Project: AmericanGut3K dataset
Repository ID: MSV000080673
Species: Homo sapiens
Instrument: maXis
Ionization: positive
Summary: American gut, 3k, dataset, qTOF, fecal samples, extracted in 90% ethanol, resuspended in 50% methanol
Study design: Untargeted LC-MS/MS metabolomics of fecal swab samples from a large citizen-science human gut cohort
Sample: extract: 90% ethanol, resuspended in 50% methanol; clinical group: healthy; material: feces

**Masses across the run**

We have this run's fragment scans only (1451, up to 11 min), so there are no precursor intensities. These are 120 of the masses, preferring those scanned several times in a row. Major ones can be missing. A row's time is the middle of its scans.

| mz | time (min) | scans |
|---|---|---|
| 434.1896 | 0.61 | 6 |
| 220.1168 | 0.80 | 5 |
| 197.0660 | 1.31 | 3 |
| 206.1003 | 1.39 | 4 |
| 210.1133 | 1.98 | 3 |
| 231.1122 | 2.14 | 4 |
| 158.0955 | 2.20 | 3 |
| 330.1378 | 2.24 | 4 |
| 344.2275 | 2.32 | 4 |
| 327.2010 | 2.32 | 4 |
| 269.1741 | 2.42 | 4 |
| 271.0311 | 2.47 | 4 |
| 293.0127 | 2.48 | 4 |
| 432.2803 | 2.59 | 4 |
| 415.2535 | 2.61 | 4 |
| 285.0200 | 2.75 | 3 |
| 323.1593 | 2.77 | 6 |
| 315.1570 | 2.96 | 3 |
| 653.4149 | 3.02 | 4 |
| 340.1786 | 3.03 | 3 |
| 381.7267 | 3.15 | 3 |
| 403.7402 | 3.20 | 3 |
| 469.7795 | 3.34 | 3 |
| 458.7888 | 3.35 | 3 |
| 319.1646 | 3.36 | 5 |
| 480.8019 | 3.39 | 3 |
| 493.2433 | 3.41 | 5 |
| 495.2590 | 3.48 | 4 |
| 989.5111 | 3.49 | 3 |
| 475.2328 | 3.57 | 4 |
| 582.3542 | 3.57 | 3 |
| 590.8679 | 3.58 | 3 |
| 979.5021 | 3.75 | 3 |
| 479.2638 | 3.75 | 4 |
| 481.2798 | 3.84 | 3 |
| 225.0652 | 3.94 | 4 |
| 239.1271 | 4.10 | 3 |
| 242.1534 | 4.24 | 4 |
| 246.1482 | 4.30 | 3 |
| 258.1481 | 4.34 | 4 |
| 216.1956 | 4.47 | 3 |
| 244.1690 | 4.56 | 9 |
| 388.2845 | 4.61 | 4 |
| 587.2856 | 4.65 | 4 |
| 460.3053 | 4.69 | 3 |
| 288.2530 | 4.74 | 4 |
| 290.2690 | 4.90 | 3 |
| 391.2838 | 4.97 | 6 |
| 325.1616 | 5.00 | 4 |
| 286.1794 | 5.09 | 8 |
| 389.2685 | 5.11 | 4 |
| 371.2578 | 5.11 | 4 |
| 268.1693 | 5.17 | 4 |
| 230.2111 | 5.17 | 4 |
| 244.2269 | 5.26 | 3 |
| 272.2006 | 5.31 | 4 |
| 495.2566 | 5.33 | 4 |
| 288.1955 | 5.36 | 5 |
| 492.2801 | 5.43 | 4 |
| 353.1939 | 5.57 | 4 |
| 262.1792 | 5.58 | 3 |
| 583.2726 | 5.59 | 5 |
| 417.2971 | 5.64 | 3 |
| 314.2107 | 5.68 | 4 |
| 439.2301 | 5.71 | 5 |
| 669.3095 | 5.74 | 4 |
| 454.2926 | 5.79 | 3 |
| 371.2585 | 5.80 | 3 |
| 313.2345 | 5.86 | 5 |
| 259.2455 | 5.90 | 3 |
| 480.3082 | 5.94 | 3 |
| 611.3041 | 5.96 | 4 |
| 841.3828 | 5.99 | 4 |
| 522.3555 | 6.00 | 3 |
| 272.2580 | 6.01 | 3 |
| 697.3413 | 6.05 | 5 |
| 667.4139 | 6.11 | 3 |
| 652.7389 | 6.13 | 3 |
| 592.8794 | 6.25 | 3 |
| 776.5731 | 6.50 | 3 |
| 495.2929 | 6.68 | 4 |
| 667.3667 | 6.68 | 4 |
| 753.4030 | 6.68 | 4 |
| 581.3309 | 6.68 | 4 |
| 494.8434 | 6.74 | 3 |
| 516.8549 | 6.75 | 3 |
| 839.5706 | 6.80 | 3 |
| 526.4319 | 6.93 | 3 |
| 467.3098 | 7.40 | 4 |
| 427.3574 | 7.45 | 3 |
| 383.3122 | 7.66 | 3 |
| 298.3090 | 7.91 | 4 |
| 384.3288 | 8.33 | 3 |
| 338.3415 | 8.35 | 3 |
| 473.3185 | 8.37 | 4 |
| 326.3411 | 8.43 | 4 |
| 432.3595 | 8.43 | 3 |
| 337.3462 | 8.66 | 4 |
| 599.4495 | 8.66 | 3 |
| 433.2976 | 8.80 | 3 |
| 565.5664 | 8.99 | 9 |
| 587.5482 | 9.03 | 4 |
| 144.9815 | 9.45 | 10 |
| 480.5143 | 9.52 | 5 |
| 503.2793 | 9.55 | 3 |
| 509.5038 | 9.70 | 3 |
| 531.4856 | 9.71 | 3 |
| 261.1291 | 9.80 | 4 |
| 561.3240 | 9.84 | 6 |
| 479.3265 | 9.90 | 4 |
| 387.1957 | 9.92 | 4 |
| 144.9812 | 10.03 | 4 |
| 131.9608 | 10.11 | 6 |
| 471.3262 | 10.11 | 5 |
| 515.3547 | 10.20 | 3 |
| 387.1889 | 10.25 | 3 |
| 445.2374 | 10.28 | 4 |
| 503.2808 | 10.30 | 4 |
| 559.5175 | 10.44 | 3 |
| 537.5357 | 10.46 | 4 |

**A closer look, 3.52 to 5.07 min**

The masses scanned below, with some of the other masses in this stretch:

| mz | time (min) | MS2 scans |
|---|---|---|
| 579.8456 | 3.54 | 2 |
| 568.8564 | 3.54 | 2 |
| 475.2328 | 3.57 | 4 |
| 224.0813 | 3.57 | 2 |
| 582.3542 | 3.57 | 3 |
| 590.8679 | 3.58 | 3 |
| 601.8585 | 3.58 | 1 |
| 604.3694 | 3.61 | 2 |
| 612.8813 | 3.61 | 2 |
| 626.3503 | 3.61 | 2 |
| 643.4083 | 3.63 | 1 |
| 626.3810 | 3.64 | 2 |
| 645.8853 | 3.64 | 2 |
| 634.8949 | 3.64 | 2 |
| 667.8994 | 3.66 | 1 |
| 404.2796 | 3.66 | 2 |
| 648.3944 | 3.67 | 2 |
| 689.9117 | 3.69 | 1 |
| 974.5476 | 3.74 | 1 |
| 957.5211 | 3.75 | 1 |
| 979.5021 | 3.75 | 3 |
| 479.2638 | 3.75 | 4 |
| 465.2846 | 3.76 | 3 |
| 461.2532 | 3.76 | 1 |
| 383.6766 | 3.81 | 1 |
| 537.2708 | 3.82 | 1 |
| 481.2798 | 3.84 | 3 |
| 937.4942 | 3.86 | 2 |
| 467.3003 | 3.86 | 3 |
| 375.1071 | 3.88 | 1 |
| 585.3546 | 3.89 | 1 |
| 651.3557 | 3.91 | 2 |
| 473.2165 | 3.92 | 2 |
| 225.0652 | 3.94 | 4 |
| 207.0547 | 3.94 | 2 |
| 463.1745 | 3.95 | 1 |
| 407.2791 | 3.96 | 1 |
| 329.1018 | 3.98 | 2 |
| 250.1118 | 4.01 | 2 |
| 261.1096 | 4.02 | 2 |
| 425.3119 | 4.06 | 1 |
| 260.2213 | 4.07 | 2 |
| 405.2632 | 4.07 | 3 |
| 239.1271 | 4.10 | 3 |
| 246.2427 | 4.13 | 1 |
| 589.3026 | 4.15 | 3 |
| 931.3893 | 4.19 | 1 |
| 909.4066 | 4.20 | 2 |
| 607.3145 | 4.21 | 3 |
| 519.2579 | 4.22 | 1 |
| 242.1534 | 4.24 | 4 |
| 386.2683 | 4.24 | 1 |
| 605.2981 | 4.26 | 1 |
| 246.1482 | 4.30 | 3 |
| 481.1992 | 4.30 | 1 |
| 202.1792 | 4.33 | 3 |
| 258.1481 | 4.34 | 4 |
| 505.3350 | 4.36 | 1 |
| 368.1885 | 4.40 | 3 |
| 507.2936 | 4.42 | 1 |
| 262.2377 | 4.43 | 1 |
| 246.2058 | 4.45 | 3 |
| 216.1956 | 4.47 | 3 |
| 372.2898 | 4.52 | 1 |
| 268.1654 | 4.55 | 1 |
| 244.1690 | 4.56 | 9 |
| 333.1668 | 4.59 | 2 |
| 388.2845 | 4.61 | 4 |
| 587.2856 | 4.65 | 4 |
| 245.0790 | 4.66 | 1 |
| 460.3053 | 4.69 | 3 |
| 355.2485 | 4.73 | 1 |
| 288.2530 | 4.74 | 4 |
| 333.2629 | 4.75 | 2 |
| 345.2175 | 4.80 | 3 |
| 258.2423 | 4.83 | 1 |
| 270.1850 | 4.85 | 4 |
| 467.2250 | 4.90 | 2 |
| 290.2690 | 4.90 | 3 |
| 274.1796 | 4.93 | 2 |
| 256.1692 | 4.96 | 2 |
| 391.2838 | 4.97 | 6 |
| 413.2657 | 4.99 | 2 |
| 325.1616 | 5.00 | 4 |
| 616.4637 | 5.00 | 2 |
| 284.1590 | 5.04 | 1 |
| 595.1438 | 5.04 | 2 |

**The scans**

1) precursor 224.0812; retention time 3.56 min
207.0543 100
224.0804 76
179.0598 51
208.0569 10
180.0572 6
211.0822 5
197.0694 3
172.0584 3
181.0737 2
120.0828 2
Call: [M+H]+ of C13H9N3O, probably phenazine-1-carboxamide, NC(=O)c1cccc2nc3ccccc3nc12. Estimated probability 0.83.
Annotated peaks: m/z 179.0598 C12H7N2+ (CH3NO lost); m/z 207.0543 C13H7N2O+ (NH3 lost); m/z 224.0804 precursor
Ranked candidates for C13H9N3O [M+H]+: phenazine-1-carboxamide, NC(=O)c1cccc2nc3ccccc3nc12: 83%; none of these: 17%

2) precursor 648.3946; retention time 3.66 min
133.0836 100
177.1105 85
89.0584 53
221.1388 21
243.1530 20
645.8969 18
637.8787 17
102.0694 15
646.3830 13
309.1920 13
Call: Ion formula probably C32H58NO12+. A better scan would help confirm this.

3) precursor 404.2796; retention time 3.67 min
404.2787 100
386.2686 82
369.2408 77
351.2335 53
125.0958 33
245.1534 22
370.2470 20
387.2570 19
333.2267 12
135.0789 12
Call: Ion formula probably C24H38NO4+. Estimated probability 0.81.
Annotated peaks: m/z 125.0958 C8H13O+; m/z 135.0789 C9H11O+; m/z 245.1534 C16H21O2+; m/z 333.2267 C20H31NO3+•; m/z 369.2408 C24H33O3+ (H2O + NH3 lost); m/z 386.2686 C24H36NO3+ (H2O lost); m/z 404.2787 precursor

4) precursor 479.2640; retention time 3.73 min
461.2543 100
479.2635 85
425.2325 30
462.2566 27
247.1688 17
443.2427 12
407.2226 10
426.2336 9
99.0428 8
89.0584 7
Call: Ion formula probably C26H39O8+. A better scan would help confirm this.

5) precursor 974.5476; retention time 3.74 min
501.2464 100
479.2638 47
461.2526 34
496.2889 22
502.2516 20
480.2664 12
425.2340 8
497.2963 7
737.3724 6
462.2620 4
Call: Ion formula probably C52H80NO16+. Another ion of the same compound would help confirm this. Estimated probability 0.64.
Annotated peaks: m/z 425.2340 C19H37O10+; m/z 461.2526 C26H37O7+; m/z 462.2620 C29H36NO4+; m/z 496.2889 C26H42NO8+; m/z 501.2464 C28H37O8+; m/z 737.3724 C38H57O14+

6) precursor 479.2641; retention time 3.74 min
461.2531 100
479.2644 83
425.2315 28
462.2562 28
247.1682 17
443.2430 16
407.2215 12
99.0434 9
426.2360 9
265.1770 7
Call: Likely formula C26H38O8 ([M+H]+, ion C26H39O8+). Estimated probability 0.89.
Annotated peaks: m/z 99.0434 C5H7O2+; m/z 247.1682 C16H23O2+; m/z 407.2215 C26H31O4+; m/z 425.2315 C26H33O5+ (3 H2O lost); m/z 443.2430 C26H35O6+ (2 H2O lost); m/z 461.2531 C26H37O7+ (H2O lost); m/z 479.2644 precursor

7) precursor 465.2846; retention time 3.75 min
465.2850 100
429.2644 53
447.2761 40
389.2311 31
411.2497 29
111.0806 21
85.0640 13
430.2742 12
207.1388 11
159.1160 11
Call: Ion formula probably C26H41O7+. A better scan would help confirm this.

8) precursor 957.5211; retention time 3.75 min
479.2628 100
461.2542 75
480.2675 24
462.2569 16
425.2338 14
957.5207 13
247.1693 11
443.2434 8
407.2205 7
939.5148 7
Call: Appears at about the same time as scan 6, and together they fit one molecule, C26H38O8, as [M+H]+ there and [2M+H]+ here. So this ion is probably C52H77O16+.

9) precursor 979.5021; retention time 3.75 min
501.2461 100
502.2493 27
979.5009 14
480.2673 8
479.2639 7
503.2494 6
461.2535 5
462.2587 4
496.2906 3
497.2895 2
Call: Elutes with scan 6, and the two masses fit one molecule, C26H38O8, as [M+H]+ there and [2M+Na]+ here. That would make the ion C52H76NaO16+.
Annotated peaks: m/z 461.2535 C26H37O7+; m/z 479.2639 C26H39O8+; m/z 979.5009 precursor

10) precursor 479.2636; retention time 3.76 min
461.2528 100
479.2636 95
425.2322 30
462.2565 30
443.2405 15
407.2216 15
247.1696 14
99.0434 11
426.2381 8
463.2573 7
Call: Likely formula C26H38O8 ([M+H]+, ion C26H39O8+). Estimated probability 0.88.
Annotated peaks: m/z 99.0434 C5H7O2+; m/z 407.2216 C26H31O4+; m/z 425.2322 C26H33O5+ (3 H2O lost); m/z 443.2405 C26H35O6+ (2 H2O lost); m/z 461.2528 C26H37O7+ (H2O lost); m/z 479.2636 precursor

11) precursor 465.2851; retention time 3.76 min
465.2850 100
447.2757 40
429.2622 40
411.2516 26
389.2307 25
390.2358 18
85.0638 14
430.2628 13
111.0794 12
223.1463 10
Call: Ion formula probably C26H41O7+.

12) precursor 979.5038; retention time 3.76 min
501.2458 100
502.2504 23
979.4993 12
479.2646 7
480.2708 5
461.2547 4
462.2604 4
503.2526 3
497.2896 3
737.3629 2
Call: Appears at about the same time as scan 6, and the two masses fit one molecule, C26H38O8, as [M+H]+ there and [2M+Na]+ here. The ion is then C52H76NaO16+.

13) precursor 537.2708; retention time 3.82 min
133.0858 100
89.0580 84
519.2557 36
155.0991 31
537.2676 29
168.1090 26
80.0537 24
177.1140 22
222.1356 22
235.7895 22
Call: Fragments with one fitting formula: 133.0858 C6H13O3+. Possible markers: 133.0858 (polyethylene glycol unit).

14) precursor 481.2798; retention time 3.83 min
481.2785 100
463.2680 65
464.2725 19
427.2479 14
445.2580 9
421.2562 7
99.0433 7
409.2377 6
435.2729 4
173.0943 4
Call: Likely formula C26H40O8 ([M+H]+, ion C26H41O8+). Estimated probability 0.79.
Annotated peaks: m/z 99.0433 C5H7O2+; m/z 173.0943 C12H13O+; m/z 421.2562 C24H37O6+ (C2H4O2 lost); m/z 427.2479 C26H35O5+ (3 H2O lost); m/z 435.2729 C25H39O6+ (CH2O2 lost); m/z 445.2580 C26H37O6+ (2 H2O lost); m/z 463.2680 C26H39O7+ (H2O lost); m/z 481.2785 precursor

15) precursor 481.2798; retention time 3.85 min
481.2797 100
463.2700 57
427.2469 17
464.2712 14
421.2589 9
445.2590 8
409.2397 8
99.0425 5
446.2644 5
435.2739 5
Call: Ion formula probably C26H41O8+. A better scan would help confirm this.

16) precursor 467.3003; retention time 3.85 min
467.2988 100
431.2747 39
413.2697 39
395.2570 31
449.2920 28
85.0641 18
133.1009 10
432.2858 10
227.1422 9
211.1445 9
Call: Ion formula probably C26H43O7+.

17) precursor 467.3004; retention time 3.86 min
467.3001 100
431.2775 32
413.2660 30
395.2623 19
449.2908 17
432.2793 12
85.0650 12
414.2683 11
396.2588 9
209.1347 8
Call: Ion formula probably C26H43O7+.

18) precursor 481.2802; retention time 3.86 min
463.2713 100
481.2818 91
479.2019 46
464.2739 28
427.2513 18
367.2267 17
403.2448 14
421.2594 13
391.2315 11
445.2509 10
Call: Mass differences fit C2H4O2 to 421.2594.

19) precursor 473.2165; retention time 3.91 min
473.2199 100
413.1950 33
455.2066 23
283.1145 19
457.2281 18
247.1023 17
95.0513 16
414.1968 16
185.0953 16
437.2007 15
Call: Mass differences fit C2H4O2 to 413.1950.

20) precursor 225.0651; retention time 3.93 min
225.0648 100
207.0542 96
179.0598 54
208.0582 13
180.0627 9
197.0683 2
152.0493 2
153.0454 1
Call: [M+H]+ of phenazine-1-carboxylic acid (C13H8N2O2); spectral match. O=C(O)c1cccc2nc3ccccc3nc12.
Annotated peaks: m/z 152.0493 C11H6N+ (C2H3NO2 lost); m/z 179.0598 C12H7N2+ (CH2O2 lost); m/z 207.0542 C13H7N2O+ (H2O lost); m/z 225.0648 precursor

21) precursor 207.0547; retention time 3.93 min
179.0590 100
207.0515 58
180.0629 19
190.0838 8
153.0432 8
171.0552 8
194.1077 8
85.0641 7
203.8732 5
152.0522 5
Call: Elutes with scan 20, and together they fit one molecule, C13H8N2O2, as [M+H]+ there and [M+H-H2O]+ here. From this scan alone: Mass differences fit CO to 179.0590. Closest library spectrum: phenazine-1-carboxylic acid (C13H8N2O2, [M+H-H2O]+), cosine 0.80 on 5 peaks; too weak to name it.

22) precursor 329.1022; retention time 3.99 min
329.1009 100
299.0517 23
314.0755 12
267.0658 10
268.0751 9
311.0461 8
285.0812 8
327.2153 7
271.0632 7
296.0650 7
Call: Ion formula probably C18H17O6+.

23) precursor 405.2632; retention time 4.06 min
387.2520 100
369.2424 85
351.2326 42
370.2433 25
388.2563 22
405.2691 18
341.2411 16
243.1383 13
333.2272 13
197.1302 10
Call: Ion formula C24H37O5+; adduct and structure open. A better scan would help confirm this. Estimated probability 0.98.
Annotated peaks: m/z 369.2424 C24H33O3+ (2 H2O lost); m/z 387.2520 C24H35O4+ (H2O lost)

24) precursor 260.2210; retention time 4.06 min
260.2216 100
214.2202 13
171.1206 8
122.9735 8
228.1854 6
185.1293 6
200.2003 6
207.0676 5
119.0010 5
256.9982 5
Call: Ion formula C14H30NO3+; adduct and structure open. A better scan would help confirm this.

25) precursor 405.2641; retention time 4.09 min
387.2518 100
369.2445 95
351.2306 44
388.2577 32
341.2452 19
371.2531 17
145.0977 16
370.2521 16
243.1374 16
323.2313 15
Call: Ion formula C24H37O5+; adduct and structure open. A better scan would help confirm this.

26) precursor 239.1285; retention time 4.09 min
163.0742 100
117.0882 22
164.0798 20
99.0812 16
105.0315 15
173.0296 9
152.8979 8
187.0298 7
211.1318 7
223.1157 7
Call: Likely formula C13H18O4 ([M+H]+, ion C13H19O4+). Estimated probability 0.93. Class: Benzene and substituted derivatives. A better scan would help confirm this.
Annotated peaks: m/z 163.0742 C10H11O2+ (C3H8O2 lost); m/z 211.1318 C12H19O3+ (CO lost)
Ranked candidates for C13H18O4 [M+H]+: 1-(2-hydroxypropoxy)propan-2-yl benzoate, CC(O)COCC(C)OC(=O)c1ccccc1: 17%; 1-(1-hydroxypropan-2-yloxy)propan-2-yl benzoate, CC(CO)OCC(C)OC(=O)c1ccccc1: 8%; 2-(2-hydroxypropoxy)propyl benzoate, CC(O)COC(C)COC(=O)c1ccccc1: 8%; 3-(3-hydroxypropoxy)propyl benzoate, O=C(OCCCOCCCO)c1ccccc1: 5%; 2-(1-hydroxypropan-2-yloxy)propyl benzoate, CC(CO)OC(C)COC(=O)c1ccccc1: 4%; none of these: 58%

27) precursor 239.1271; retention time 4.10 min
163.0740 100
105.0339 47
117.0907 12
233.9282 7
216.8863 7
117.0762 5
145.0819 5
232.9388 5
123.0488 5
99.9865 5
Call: Likely formula C13H18O4 ([M+H]+, ion C13H19O4+). A better scan would help confirm this. Estimated probability 0.93.
Annotated peaks: m/z 105.0339 C7H5O+; m/z 117.0907 C6H13O2+; m/z 163.0740 C10H11O2+ (C3H8O2 lost)
Ranked candidates for C13H18O4 [M+H]+: 1-(2-hydroxypropoxy)propan-2-yl benzoate, CC(O)COCC(C)OC(=O)c1ccccc1: 17%; 1-(1-hydroxypropan-2-yloxy)propan-2-yl benzoate, CC(CO)OCC(C)OC(=O)c1ccccc1: 8%; 2-(2-hydroxypropoxy)propyl benzoate, CC(O)COC(C)COC(=O)c1ccccc1: 8%; 3-(3-hydroxypropoxy)propyl benzoate, O=C(OCCCOCCCO)c1ccccc1: 5%; 2-(1-hydroxypropan-2-yloxy)propyl benzoate, CC(CO)OC(C)COC(=O)c1ccccc1: 4%; none of these: 58%

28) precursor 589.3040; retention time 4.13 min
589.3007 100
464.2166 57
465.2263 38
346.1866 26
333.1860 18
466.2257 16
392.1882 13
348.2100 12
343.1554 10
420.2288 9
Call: Ion formula probably C33H41N4O6+. A better scan would help confirm this. Estimated probability 0.73.
Annotated peaks: m/z 346.1866 C19H26N2O4+•; m/z 348.2100 C15H30N3O6+; m/z 392.1882 C27H24N2O+•; m/z 464.2166 C26H30N3O5+; m/z 465.2263 C28H33O6+; m/z 589.3007 precursor

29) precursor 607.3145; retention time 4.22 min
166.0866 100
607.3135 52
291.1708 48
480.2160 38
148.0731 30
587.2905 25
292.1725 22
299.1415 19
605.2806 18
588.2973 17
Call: Likely formula C33H42N4O7 ([M+H]+, ion C33H43N4O7+). Estimated probability 0.71.
Annotated peaks: m/z 291.1708 C19H21N3+•; m/z 299.1415 C22H19O+; m/z 480.2160 C31H30NO4+; m/z 607.3135 precursor

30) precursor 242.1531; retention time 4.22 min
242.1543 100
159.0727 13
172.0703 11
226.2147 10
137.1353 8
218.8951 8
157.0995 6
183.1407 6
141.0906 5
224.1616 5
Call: Ion formula probably C16H20NO+. A better scan would help confirm this.

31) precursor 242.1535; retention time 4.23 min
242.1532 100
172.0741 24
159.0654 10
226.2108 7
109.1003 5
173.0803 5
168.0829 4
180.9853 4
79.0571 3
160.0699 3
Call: Ion formula C16H20NO+; adduct and structure open.

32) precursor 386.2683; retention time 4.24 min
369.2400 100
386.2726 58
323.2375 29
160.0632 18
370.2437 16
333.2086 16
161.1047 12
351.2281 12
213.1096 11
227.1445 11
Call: Mass differences fit NH3 to 369.2400.

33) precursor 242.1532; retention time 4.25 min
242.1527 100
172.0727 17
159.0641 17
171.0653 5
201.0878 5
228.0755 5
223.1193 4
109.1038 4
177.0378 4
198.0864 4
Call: Ion formula probably C16H20NO+.

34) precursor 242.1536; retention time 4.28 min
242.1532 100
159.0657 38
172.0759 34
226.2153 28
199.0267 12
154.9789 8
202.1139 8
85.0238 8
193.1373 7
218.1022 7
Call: Ion formula probably C16H20NO+.

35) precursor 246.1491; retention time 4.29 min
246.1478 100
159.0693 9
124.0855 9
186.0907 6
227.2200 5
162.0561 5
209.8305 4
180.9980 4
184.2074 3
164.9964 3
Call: Ion formula C15H20NO2+; adduct and structure open. A better scan would help confirm this.

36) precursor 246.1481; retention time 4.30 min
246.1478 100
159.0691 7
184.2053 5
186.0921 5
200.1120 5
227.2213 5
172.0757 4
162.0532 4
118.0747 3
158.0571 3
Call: Ion formula probably C15H20NO2+.

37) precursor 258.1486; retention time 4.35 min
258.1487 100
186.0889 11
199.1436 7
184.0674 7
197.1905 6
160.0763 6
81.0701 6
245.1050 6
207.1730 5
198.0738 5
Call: Ion formula C16H20NO2+; adduct and structure open. A better scan would help confirm this.

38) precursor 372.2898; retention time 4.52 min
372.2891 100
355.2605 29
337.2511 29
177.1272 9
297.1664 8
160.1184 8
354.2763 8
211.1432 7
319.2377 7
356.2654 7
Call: Ion formula C24H38NO2+; adduct and structure open.

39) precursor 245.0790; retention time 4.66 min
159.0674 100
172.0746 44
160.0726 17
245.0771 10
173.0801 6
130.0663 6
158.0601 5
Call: Ranked ion formulas (unconfirmed): C9H14ClN4O2+ 0.09.

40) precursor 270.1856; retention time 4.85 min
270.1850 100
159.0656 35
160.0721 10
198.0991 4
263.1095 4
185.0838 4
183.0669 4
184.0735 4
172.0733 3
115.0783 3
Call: Ion formula probably C18H24NO+.

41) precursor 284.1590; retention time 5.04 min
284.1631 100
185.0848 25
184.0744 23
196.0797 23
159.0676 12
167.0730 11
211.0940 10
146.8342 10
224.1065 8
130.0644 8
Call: Unassigned.

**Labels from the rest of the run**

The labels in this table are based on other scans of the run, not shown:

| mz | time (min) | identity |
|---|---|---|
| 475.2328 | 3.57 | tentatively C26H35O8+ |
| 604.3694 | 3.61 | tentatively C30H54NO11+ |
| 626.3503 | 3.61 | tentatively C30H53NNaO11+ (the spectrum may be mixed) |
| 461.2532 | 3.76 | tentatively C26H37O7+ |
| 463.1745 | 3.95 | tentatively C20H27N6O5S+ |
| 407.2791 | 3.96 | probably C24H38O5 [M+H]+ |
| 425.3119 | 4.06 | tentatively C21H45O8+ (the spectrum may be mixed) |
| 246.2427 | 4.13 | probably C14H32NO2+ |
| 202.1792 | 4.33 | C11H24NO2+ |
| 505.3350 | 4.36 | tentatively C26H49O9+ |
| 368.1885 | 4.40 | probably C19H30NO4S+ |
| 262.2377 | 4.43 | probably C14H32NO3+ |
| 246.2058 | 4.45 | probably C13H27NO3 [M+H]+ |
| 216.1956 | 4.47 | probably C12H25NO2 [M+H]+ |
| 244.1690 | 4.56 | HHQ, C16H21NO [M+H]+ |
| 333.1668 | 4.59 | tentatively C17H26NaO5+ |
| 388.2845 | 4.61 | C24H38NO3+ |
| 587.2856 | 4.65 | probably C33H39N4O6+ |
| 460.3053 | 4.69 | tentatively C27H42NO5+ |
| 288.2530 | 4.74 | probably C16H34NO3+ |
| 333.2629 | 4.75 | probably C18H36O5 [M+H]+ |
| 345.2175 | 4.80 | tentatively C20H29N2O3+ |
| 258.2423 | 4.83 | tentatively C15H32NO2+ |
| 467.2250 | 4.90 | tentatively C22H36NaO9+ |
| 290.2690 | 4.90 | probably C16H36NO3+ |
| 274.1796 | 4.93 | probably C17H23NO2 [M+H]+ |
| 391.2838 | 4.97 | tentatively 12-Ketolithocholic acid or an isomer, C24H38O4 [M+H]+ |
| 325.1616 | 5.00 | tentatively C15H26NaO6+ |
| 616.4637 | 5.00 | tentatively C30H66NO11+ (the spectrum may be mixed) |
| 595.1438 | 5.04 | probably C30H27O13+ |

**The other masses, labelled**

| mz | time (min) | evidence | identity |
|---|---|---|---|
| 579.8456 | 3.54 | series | likely an ethoxylated polymer, one of a series with steps of C2H4O |
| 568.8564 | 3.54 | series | likely an ethoxylated polymer, one of a series with steps of C2H4O |
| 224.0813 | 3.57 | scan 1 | likely phenazine-1-carboxamide, C13H9N3O [M+H]+ |
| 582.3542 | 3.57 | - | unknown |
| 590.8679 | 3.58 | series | likely an ethoxylated polymer, one of a series with steps of C2H4O |
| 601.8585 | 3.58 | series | likely an ethoxylated polymer, one of a series with steps of C2H4O |
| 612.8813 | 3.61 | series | likely an ethoxylated polymer, one of a series with steps of C2H4O |
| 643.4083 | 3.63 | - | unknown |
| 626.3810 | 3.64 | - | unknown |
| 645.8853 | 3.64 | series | likely an ethoxylated polymer, one of a series with steps of C2H4O |
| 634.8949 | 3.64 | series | likely an ethoxylated polymer, one of a series with steps of C2H4O |
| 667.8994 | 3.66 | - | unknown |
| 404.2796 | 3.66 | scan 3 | tentatively C24H38NO4+ |
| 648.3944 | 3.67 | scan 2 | tentatively C32H58NO12+ |
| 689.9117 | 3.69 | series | likely an ethoxylated polymer, one of a series with steps of C2H4O |
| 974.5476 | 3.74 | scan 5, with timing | probably [2M+NH4]+ of the molecule that gives 479.2638 (C26H38O8) |
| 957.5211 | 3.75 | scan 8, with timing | probably [2M+H]+ of the molecule that gives 479.2638 (C26H38O8) |
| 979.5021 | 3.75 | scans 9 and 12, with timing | probably [2M+Na]+ of the molecule that gives 479.2638 (C26H38O8) |
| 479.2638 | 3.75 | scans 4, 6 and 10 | probably C26H38O8 [M+H]+ |
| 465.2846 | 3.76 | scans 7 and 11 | tentatively C26H41O7+ |
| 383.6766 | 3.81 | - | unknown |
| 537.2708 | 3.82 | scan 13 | unknown |
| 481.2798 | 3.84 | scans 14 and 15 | probably C26H40O8 [M+H]+ |
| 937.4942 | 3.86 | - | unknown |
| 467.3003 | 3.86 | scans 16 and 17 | tentatively C26H43O7+ |
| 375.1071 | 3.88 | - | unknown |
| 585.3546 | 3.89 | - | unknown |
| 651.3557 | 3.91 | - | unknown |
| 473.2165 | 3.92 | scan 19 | unknown |
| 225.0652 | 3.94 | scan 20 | putatively phenazine-1-carboxylic acid, C13H8N2O2 [M+H]+ |
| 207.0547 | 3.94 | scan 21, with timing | probably [M+H-H2O]+ of the molecule that gives 225.0652 (putatively phenazine-1-carboxylic acid) |
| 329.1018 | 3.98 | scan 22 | tentatively C18H17O6+ |
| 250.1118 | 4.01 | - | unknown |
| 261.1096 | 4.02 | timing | probably [M+Na]+ of the molecule that gives 239.1271 (C13H18O4) |
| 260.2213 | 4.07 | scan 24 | probably C14H30NO3+ |
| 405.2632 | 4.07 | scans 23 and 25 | probably C24H37O5+ |
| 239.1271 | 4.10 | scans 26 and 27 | probably C13H18O4 [M+H]+ |
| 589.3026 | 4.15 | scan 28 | tentatively C33H41N4O6+ |
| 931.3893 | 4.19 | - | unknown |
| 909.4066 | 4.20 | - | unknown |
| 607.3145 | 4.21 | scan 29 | probably C33H42N4O7 [M+H]+ |
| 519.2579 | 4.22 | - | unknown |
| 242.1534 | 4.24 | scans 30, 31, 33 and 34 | tentatively C16H20NO+ |
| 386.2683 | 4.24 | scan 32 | unknown |
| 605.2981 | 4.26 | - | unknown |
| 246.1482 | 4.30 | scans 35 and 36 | probably C15H20NO2+ |
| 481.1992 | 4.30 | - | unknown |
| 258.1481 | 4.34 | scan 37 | probably C16H20NO2+ |
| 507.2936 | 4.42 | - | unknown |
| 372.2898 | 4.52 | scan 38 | probably C24H38NO2+ |
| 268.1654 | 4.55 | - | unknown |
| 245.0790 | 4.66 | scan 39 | unknown |
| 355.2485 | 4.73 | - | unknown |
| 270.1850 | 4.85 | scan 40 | tentatively C18H24NO+ |
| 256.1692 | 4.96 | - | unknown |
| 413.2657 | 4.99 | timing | probably [M+Na]+ of the molecule that gives 391.2838 (tentatively 12-Ketolithocholic acid or an isomer) |
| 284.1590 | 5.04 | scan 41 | unknown |

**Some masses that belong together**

- At 3.75 min, 4 masses probably come from one molecule, C26H38O8: 479.2638 [M+H]+, 957.5211 [2M+H]+, 979.5021 [2M+Na]+ and 974.5476 [2M+NH4]+.
- At 3.94 min, 2 masses probably come from one molecule, putatively phenazine-1-carboxylic acid (C13H8N2O2): 225.0652 [M+H]+ and 207.0547 [M+H-H2O]+.
- At 4.10 min, 2 masses probably come from one molecule, C13H18O4: 239.1271 [M+H]+ and 261.1096 [M+Na]+.
- At 4.97 min, 2 masses probably come from one molecule, tentatively 12-Ketolithocholic acid or an isomer (C24H38O4): 391.2838 [M+H]+ and 413.2657 [M+Na]+.